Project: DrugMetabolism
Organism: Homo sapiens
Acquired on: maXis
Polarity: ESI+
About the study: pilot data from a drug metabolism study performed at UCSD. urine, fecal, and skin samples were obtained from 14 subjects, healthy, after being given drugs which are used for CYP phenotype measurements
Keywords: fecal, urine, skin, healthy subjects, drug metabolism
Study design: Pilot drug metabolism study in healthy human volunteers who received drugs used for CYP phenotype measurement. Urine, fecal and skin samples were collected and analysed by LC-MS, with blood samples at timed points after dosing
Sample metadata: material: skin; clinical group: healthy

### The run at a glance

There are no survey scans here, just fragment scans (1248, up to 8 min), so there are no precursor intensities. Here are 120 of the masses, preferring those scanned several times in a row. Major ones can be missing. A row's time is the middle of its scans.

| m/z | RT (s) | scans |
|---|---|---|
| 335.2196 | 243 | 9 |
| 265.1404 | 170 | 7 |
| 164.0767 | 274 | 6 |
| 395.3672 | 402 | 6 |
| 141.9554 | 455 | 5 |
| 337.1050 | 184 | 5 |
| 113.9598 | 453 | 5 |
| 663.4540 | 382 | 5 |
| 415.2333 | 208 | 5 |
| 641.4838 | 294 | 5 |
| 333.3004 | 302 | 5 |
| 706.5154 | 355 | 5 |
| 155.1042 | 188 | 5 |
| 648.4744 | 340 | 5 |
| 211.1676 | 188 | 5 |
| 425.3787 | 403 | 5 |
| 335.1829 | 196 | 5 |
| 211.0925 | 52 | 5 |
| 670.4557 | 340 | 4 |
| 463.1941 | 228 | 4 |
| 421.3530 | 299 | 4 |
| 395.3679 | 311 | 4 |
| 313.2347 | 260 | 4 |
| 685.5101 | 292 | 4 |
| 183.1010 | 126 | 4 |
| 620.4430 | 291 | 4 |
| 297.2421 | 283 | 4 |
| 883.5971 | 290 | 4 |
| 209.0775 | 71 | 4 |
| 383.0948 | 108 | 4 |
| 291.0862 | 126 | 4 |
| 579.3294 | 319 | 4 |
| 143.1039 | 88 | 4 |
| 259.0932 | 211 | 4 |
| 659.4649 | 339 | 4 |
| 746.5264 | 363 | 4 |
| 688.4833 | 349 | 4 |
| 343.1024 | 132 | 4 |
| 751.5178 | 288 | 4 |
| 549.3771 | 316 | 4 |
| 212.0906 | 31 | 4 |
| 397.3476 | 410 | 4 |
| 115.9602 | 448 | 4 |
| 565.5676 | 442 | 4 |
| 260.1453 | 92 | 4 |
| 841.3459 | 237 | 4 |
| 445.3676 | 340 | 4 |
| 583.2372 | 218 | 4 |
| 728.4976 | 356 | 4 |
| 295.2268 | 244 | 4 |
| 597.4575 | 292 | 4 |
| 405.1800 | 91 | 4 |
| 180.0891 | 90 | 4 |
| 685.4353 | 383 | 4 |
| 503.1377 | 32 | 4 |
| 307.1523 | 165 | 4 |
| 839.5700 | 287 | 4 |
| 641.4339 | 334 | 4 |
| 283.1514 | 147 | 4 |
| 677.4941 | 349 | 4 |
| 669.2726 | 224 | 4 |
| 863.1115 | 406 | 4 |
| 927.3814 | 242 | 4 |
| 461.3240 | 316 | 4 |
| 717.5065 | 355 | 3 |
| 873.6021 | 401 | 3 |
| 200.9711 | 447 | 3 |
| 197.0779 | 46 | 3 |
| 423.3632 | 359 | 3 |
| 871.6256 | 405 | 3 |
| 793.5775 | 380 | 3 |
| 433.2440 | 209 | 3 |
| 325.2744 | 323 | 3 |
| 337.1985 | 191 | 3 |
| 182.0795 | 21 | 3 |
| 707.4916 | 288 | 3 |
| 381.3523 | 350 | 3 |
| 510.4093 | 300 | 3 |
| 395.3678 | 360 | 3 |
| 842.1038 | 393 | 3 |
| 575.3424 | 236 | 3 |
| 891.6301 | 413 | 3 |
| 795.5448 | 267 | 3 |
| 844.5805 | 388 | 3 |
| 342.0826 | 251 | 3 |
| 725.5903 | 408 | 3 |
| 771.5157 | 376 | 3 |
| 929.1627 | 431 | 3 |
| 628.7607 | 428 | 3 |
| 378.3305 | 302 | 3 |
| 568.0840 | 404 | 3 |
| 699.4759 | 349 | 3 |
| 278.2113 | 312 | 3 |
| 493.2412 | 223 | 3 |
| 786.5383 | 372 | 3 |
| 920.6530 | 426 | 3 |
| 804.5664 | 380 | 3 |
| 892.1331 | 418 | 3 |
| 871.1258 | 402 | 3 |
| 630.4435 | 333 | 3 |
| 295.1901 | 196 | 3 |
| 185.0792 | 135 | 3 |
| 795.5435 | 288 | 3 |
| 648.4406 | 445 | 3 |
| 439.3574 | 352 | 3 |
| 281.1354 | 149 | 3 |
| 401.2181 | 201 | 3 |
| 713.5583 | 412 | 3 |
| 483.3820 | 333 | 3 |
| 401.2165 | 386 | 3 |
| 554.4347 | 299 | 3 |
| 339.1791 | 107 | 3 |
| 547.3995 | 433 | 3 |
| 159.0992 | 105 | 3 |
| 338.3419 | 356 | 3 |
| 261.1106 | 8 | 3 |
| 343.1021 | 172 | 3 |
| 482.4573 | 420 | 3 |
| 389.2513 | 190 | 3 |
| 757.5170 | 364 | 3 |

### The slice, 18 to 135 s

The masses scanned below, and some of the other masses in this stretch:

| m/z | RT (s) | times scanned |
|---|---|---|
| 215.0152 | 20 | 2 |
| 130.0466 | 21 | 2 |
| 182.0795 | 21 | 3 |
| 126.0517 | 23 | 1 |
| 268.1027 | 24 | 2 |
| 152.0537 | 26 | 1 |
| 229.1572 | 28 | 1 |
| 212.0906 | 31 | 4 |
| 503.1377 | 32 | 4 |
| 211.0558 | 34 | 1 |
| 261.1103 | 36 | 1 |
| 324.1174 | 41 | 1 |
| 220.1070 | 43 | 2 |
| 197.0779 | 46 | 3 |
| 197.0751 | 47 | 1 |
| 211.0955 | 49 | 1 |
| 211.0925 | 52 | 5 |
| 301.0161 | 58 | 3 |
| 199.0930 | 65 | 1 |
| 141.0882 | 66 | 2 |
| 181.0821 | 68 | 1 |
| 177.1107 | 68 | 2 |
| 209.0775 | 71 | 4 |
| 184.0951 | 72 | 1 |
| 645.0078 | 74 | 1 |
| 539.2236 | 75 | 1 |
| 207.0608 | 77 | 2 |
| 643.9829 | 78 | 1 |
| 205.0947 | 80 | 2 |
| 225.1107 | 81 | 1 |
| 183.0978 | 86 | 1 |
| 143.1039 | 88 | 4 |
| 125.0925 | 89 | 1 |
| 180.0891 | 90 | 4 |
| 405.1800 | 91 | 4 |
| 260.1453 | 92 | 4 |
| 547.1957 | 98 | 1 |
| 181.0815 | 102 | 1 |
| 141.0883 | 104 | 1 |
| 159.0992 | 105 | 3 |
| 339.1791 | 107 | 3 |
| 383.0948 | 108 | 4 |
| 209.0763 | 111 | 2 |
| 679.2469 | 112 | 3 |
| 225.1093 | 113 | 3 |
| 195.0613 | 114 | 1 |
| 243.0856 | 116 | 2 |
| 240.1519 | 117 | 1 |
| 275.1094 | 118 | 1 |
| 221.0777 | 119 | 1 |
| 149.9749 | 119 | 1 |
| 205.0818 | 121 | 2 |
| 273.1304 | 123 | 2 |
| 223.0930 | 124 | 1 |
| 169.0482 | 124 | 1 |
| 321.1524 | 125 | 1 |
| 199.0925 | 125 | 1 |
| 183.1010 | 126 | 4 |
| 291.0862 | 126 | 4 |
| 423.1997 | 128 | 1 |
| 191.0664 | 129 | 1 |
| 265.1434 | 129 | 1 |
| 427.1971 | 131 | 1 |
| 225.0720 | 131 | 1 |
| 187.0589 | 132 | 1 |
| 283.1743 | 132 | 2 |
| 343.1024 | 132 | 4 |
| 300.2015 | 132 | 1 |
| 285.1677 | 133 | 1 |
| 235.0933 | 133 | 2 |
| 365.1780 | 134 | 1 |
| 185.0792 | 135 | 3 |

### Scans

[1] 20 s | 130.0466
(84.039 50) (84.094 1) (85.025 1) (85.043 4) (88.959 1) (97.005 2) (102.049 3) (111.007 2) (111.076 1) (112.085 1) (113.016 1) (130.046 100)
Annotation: Ion formula C3H9NNaO3+; adduct and structure open. This scan alone may not settle the call.

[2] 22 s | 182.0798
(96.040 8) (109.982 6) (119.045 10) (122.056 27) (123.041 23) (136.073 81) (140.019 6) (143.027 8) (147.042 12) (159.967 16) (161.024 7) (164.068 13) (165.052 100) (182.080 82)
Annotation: Ion formula C9H12NO3+; adduct and structure open. This scan alone may not settle the call.

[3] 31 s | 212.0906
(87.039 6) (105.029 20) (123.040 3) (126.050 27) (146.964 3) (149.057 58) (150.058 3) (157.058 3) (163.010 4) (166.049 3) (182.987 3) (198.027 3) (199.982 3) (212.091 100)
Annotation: Best ion formula, uncertain: C10H14NO4+.

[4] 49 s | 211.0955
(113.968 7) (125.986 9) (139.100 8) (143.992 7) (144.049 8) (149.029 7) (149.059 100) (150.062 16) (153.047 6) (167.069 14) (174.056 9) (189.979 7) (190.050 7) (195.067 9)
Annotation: Best ion formula, uncertain: C11H15O4+.
Fragment ions:
- 149.059 = C9H9O2+ (C2H6O2 lost)
- 167.069 = C9H11O3+ (C2H4O lost)

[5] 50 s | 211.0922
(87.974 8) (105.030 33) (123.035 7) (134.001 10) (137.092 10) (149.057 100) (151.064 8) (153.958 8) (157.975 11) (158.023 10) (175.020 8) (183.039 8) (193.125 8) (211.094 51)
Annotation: Best ion formula, uncertain: C9H16NaO4+. This scan alone may not settle the call.
Fragment ions:
- 105.030 = C5H6NaO+
- 137.092 = C7H14NaO+ (C2H2O3 lost)
- 211.094 = C9H16NaO4+ precursor

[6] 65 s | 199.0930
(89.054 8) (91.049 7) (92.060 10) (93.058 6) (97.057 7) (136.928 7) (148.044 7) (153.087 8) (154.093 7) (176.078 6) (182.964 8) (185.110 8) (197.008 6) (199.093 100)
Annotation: Best ion formula, uncertain: C8H16NaO4+. Another ion of the same compound would help confirm this.

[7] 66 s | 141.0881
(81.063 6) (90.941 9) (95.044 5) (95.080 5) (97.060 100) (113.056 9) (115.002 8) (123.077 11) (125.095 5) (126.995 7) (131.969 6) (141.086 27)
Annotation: Best ion formula, uncertain: C6H14NaO2+. This scan alone may not settle the call.
Possible structures for C6H14O2 [M+Na]+ (probability):
- 0.15 2-Butoxyethanol, CCCCOCCO
- 0.85 not listed
Fragment ions:
- 97.060 = C4H10NaO+ (C2H4O lost)
- 113.056 = C4H10NaO2+ (C2H4 lost)
- 123.077 = C6H12NaO+ (H2O lost)

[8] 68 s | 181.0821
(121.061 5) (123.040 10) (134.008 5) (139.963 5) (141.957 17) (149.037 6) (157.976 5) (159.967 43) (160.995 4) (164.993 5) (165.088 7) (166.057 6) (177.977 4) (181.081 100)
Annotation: Best ion formula, uncertain: C8H14NaO3+. Another ion of the same compound would help confirm this.

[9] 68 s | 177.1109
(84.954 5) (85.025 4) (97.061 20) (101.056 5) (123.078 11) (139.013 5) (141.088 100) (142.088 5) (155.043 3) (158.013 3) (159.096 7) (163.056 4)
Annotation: Ion formula C8H17O4+; adduct and structure open. This scan alone may not settle the call.

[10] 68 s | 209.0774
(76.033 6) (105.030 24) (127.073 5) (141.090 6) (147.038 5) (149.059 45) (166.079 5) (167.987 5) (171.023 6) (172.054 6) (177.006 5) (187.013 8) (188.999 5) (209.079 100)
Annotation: Best ion formula, uncertain: C9H14NaO4+. This scan alone may not settle the call.
Fragment ions:
- 105.030 = C5H6NaO+
- 141.090 = C8H13O2+ (CHNaO2 lost)
- 149.059 = C9H9O2+
- 209.079 = C9H14NaO4+ precursor

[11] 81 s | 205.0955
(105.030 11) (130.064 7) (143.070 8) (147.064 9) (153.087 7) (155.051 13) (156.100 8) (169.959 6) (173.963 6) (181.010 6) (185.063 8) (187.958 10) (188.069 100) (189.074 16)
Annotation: Tentatively 2-(1H-indol-3-ylmethylamino)acetic acid, O=C(O)CNCc1c[nH]c2ccccc12 (C11H12N2O2, [M+H]+).
Possible structures for C11H12N2O2 [M+H]+ (probability):
- 0.52 2-(1H-indol-3-ylmethylamino)acetic acid, O=C(O)CNCc1c[nH]c2ccccc12
- 0.48 not listed
Fragment ions:
- 130.064 = C9H8N+ (C2H5NO2 lost)
- 188.069 = C11H10NO2+ (NH3 lost)

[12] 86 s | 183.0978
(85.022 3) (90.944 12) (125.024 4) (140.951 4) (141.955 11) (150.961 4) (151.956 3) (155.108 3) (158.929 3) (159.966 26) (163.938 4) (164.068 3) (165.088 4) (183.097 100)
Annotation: Reads as inorganic or metal-containing ion. This scan alone may not settle the call.

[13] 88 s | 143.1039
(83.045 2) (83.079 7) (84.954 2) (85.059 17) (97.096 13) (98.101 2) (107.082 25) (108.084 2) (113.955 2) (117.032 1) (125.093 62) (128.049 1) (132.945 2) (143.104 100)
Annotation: Best ion formula, uncertain: C6H16NaO2+. Another ion of the same compound would help confirm this.
Fragment ions:
- 125.093 = C6H14NaO+ (H2O lost)
- 143.104 = C6H16NaO2+ precursor

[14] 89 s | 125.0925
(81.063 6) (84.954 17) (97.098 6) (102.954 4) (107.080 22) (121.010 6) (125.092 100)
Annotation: Best ion formula, uncertain: C6H14NaO+. This scan alone may not settle the call.

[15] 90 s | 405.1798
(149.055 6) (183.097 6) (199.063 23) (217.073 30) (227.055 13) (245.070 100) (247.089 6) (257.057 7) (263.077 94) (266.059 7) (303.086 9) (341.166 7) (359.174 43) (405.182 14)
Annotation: Best ion formula, uncertain: C24H25N2O4+. This scan alone may not settle the call.
Fragment ions:
- 149.055 = C4H9N2O4+
- 245.070 = C16H9N2O+
- 341.166 = C23H21N2O+ (CH2O2 + H2O lost)
- 359.174 = C23H23N2O2+ (CH2O2 lost)
- 405.182 = C24H25N2O4+ precursor

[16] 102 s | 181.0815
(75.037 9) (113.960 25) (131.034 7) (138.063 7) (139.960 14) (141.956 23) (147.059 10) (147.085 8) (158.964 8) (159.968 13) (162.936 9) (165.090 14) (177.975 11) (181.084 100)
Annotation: Reads as inorganic or metal-containing ion. This scan alone may not settle the call.

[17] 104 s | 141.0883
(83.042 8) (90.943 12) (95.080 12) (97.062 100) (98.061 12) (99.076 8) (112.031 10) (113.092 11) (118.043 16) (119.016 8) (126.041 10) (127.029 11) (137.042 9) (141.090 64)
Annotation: Precursor loses CO to 113.092.

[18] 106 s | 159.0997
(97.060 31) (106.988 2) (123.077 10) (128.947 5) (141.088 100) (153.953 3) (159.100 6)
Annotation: Ion formula C8H15O3+; adduct and structure open. This scan alone may not settle the call.

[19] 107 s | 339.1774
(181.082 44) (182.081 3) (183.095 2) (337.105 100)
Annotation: Best ion formula, uncertain: C16H28NaO6+. Some main peaks are unassigned, so the spectrum may be mixed.

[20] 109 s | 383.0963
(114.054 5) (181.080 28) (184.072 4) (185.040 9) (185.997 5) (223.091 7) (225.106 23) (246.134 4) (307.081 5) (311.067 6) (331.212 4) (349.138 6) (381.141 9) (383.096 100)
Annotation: Best ion formula, uncertain: C15H20NaO10+. This scan alone may not settle the call.

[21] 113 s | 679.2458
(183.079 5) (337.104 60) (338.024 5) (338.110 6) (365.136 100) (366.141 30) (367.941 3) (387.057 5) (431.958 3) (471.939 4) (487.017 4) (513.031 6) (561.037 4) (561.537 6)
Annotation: Unassigned.

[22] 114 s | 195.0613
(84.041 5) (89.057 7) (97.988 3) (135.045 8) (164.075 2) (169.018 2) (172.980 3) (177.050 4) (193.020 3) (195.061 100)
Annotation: Best ion formula, uncertain: C8H12NaO4+. This scan alone may not settle the call.

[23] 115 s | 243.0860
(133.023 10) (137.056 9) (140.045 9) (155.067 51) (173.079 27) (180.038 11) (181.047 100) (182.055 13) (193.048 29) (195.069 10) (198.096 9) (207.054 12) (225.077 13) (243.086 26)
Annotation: Best ion formula, uncertain: C11H15O6+.
Possible structures for C11H14O6 [M+H]+ (probability):
- 0.14 2,3-dihydroxy-1-(4-hydroxy-3,5-dimethoxyphenyl)propan-1-one, COc1cc(C(=O)C(O)CO)cc(OC)c1O
- 0.07 Elenolic acid, COC(=O)C1=COC(C)C(C=O)C1CC(=O)O
- 0.06 syringylglycerol, COc1cc(C(=O)OCCO)cc(OC)c1O
- 0.73 not listed
Fragment ions:
- 173.079 = C8H13O4+ (C3H2O2 lost)
- 181.047 = C9H9O4+ (C2H6O2 lost)
- 193.048 = C10H9O4+
- 225.077 = C11H13O5+ (H2O lost)
- 243.086 = C11H15O6+ precursor

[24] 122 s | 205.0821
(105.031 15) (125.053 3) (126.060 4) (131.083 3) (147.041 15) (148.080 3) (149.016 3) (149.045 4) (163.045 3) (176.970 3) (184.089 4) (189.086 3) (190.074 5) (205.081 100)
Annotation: Best ion formula, uncertain: C10H14NaO3+. This scan alone may not settle the call.

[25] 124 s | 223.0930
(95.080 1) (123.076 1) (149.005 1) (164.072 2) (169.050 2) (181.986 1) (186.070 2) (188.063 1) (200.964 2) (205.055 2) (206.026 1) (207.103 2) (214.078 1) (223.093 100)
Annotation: Best ion formula, uncertain: C10H16NaO4+. This scan alone may not settle the call.

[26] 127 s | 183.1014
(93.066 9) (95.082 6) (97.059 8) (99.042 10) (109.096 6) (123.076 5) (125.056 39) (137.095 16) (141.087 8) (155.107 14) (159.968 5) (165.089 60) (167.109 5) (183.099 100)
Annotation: C10H15O3+; most likely C10H14O3 as [M+H]+. No structure assigned. This scan alone may not settle the call.
Fragment ions:
- 99.042 = C5H7O2+ (C5H8O lost)
- 137.095 = C9H13O+ (CH2O2 lost)
- 155.107 = C9H15O2+ (CO lost)
- 165.089 = C10H13O2+ (H2O lost)
- 183.099 = C10H15O3+ precursor

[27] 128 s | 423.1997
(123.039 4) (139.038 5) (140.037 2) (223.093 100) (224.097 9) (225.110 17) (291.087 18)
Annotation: Best ion formula, uncertain: C20H32NaO8+.
Fragment ions:
- 139.038 = C7H7O3+
- 223.093 = C10H16NaO4+

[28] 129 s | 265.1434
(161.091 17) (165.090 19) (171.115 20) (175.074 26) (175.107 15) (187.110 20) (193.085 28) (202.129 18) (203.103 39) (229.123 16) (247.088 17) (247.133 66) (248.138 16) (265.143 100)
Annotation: C15H21O4+; most likely C15H20O4 as [M+H]+. No structure assigned.

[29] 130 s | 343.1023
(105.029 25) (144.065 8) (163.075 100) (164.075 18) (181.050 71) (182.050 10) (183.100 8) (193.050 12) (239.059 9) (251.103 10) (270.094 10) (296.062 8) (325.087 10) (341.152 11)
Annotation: C15H19O9+; most likely C15H20O10 as [M+H-H2O]+. No structure assigned. This scan alone may not settle the call.
Possible structures for C15H20O10 [M+H-H2O]+ (probability):
- 0.42 COc1cc(C(=O)OCC2OC(O)C(O)C(O)C2O)cc(OC)c1O
- 0.08 Benzoic acid + 1O, 2MeO, O-Hex, COc1cc(C(=O)OC2OC(CO)C(O)C(O)C2O)cc(OC)c1O
- 0.04 COc1cc(C(=O)OC2C(O)OC(CO)C(O)C2O)cc(OC)c1O
- 0.03 COc1cc(C(=O)OCC(O)C(O)C(O)C(O)C=O)cc(OC)c1O (in silico)
- 0.43 not listed
Fragment ions:
- 163.075 = C10H11O2+
- 181.050 = C9H9O4+
- 183.100 = C10H15O3+
- 193.050 = C10H9O4+

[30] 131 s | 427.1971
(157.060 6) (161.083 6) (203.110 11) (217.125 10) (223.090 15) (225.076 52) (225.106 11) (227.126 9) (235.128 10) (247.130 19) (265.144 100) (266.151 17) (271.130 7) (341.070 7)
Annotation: C21H31O9+; most likely C21H30O9 as [M+H]+. No structure assigned. This scan alone may not settle the call.
Fragment ions:
- 225.076 = C11H13O5+
- 227.126 = C12H19O4+
- 247.130 = C15H19O3+
- 265.144 = C15H21O4+

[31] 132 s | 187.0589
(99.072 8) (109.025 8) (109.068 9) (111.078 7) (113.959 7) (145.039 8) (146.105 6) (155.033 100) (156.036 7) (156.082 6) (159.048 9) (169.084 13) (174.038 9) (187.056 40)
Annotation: C8H11O5+; most likely C8H10O5 as [M+H]+. No structure assigned. This scan alone may not settle the call.
Possible structures for C8H10O5 [M+H]+ (probability):
- 0.07 5,6-dimethoxybenzene-1,2,4-triol, COc1c(O)cc(O)c(O)c1OC
- 0.06 3,6-dimethoxybenzene-1,2,4-triol, COc1cc(O)c(OC)c(O)c1O (in silico)
- 0.03 2,4-dimethoxybenzene-1,3,5-triol, COc1c(O)cc(O)c(OC)c1O
- 0.03 4R-Talactone B, COC(=O)CC1=C(O)C(=O)OC1C
- 0.81 not listed
Fragment ions:
- 155.033 = C7H7O4+ (CH4O lost)

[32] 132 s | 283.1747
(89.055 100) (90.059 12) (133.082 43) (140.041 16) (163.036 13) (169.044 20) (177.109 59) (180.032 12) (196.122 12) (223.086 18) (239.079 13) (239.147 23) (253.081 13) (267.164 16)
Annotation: Best ion formula, uncertain: C12H27O7+.

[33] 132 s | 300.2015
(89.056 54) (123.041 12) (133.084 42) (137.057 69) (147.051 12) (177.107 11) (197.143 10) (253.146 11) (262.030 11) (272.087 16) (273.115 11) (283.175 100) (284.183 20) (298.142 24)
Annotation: Best ion formula, uncertain: C12H30NO7+. Another ion of the same compound would help confirm this.
Fragment ions:
- 133.084 = C6H13O3+
- 137.057 = C8H9O2+
- 283.175 = C12H27O7+ (NH3 lost)

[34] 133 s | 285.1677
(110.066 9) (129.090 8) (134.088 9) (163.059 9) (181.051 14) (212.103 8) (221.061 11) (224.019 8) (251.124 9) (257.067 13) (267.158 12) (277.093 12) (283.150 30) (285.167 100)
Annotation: Best ion formula, uncertain: C15H25O5+.

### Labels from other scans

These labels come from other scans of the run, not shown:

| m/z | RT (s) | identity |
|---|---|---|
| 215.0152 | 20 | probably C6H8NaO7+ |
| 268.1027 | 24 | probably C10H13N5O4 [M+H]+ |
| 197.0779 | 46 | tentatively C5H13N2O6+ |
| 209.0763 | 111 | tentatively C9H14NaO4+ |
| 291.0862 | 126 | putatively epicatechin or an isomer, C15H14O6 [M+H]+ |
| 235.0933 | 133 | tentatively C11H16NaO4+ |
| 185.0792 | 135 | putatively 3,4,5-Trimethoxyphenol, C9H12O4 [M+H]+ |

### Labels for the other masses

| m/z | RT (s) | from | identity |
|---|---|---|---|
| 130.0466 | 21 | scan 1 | probably C3H9NNaO3+ |
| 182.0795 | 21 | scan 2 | probably C9H12NO3+ |
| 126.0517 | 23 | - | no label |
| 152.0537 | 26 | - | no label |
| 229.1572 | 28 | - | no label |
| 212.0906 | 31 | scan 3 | tentatively C10H14NO4+ |
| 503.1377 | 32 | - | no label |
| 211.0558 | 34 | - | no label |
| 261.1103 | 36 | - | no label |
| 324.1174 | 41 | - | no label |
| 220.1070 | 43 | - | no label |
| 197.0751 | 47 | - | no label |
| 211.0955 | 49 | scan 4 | tentatively C11H15O4+ |
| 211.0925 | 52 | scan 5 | tentatively C9H16NaO4+ |
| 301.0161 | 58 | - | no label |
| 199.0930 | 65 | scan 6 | tentatively C8H16NaO4+ |
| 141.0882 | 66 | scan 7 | tentatively C6H14NaO2+ |
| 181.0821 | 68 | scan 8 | tentatively C8H14NaO3+ |
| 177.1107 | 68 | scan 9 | probably C8H17O4+ |
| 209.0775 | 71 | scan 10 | tentatively C9H14NaO4+ |
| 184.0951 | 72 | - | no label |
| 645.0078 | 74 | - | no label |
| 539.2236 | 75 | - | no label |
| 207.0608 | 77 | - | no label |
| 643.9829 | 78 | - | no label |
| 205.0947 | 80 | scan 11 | tentatively 2-(1H-indol-3-ylmethylamino)acetic acid, C11H12N2O2 [M+H]+ |
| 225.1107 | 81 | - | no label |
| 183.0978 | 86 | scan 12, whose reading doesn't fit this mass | no label |
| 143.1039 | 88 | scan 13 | tentatively C6H16NaO2+ |
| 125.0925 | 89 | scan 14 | tentatively C6H14NaO+ |
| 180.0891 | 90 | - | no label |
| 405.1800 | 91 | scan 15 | tentatively C24H25N2O4+ |
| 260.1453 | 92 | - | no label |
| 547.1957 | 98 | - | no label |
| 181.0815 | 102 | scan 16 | probably an inorganic or metal-containing ion |
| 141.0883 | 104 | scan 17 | no label |
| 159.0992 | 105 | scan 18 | probably C8H15O3+ |
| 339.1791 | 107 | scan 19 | tentatively C16H28NaO6+ (the spectrum may be mixed) |
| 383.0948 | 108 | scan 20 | tentatively C15H20NaO10+ |
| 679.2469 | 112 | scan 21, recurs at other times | no label (perhaps background, or a peak's tail) |
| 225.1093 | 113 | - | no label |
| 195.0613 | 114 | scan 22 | tentatively C8H12NaO4+ |
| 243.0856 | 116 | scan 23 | tentatively C11H15O6+ |
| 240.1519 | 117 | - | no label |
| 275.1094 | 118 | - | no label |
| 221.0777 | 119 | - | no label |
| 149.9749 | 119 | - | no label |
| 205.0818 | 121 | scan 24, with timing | probably [M+Na]+ of the molecule that gives 183.1010 (C10H14O3) |
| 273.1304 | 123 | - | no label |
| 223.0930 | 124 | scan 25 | tentatively C10H16NaO4+ |
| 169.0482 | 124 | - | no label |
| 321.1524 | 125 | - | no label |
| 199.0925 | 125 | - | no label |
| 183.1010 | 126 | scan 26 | probably C10H14O3 [M+H]+ |
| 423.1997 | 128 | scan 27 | tentatively C20H32NaO8+ |
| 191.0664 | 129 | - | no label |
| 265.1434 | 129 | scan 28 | probably C15H20O4 [M+H]+ |
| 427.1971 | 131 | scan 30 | probably C21H30O9 [M+H]+ |
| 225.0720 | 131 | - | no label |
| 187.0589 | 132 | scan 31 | probably C8H10O5 [M+H]+ |
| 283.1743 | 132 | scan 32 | tentatively C12H27O7+, in a PEG-type series, so probably a contaminant |
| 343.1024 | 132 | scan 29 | probably C15H20O10 [M+H-H2O]+ |
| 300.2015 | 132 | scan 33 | tentatively C12H30NO7+ |
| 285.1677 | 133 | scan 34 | tentatively C15H25O5+ |
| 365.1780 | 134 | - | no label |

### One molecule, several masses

- At 126 s, 2 masses probably come from one molecule, C10H14O3: 183.1010 [M+H]+ and 205.0818 [M+Na]+.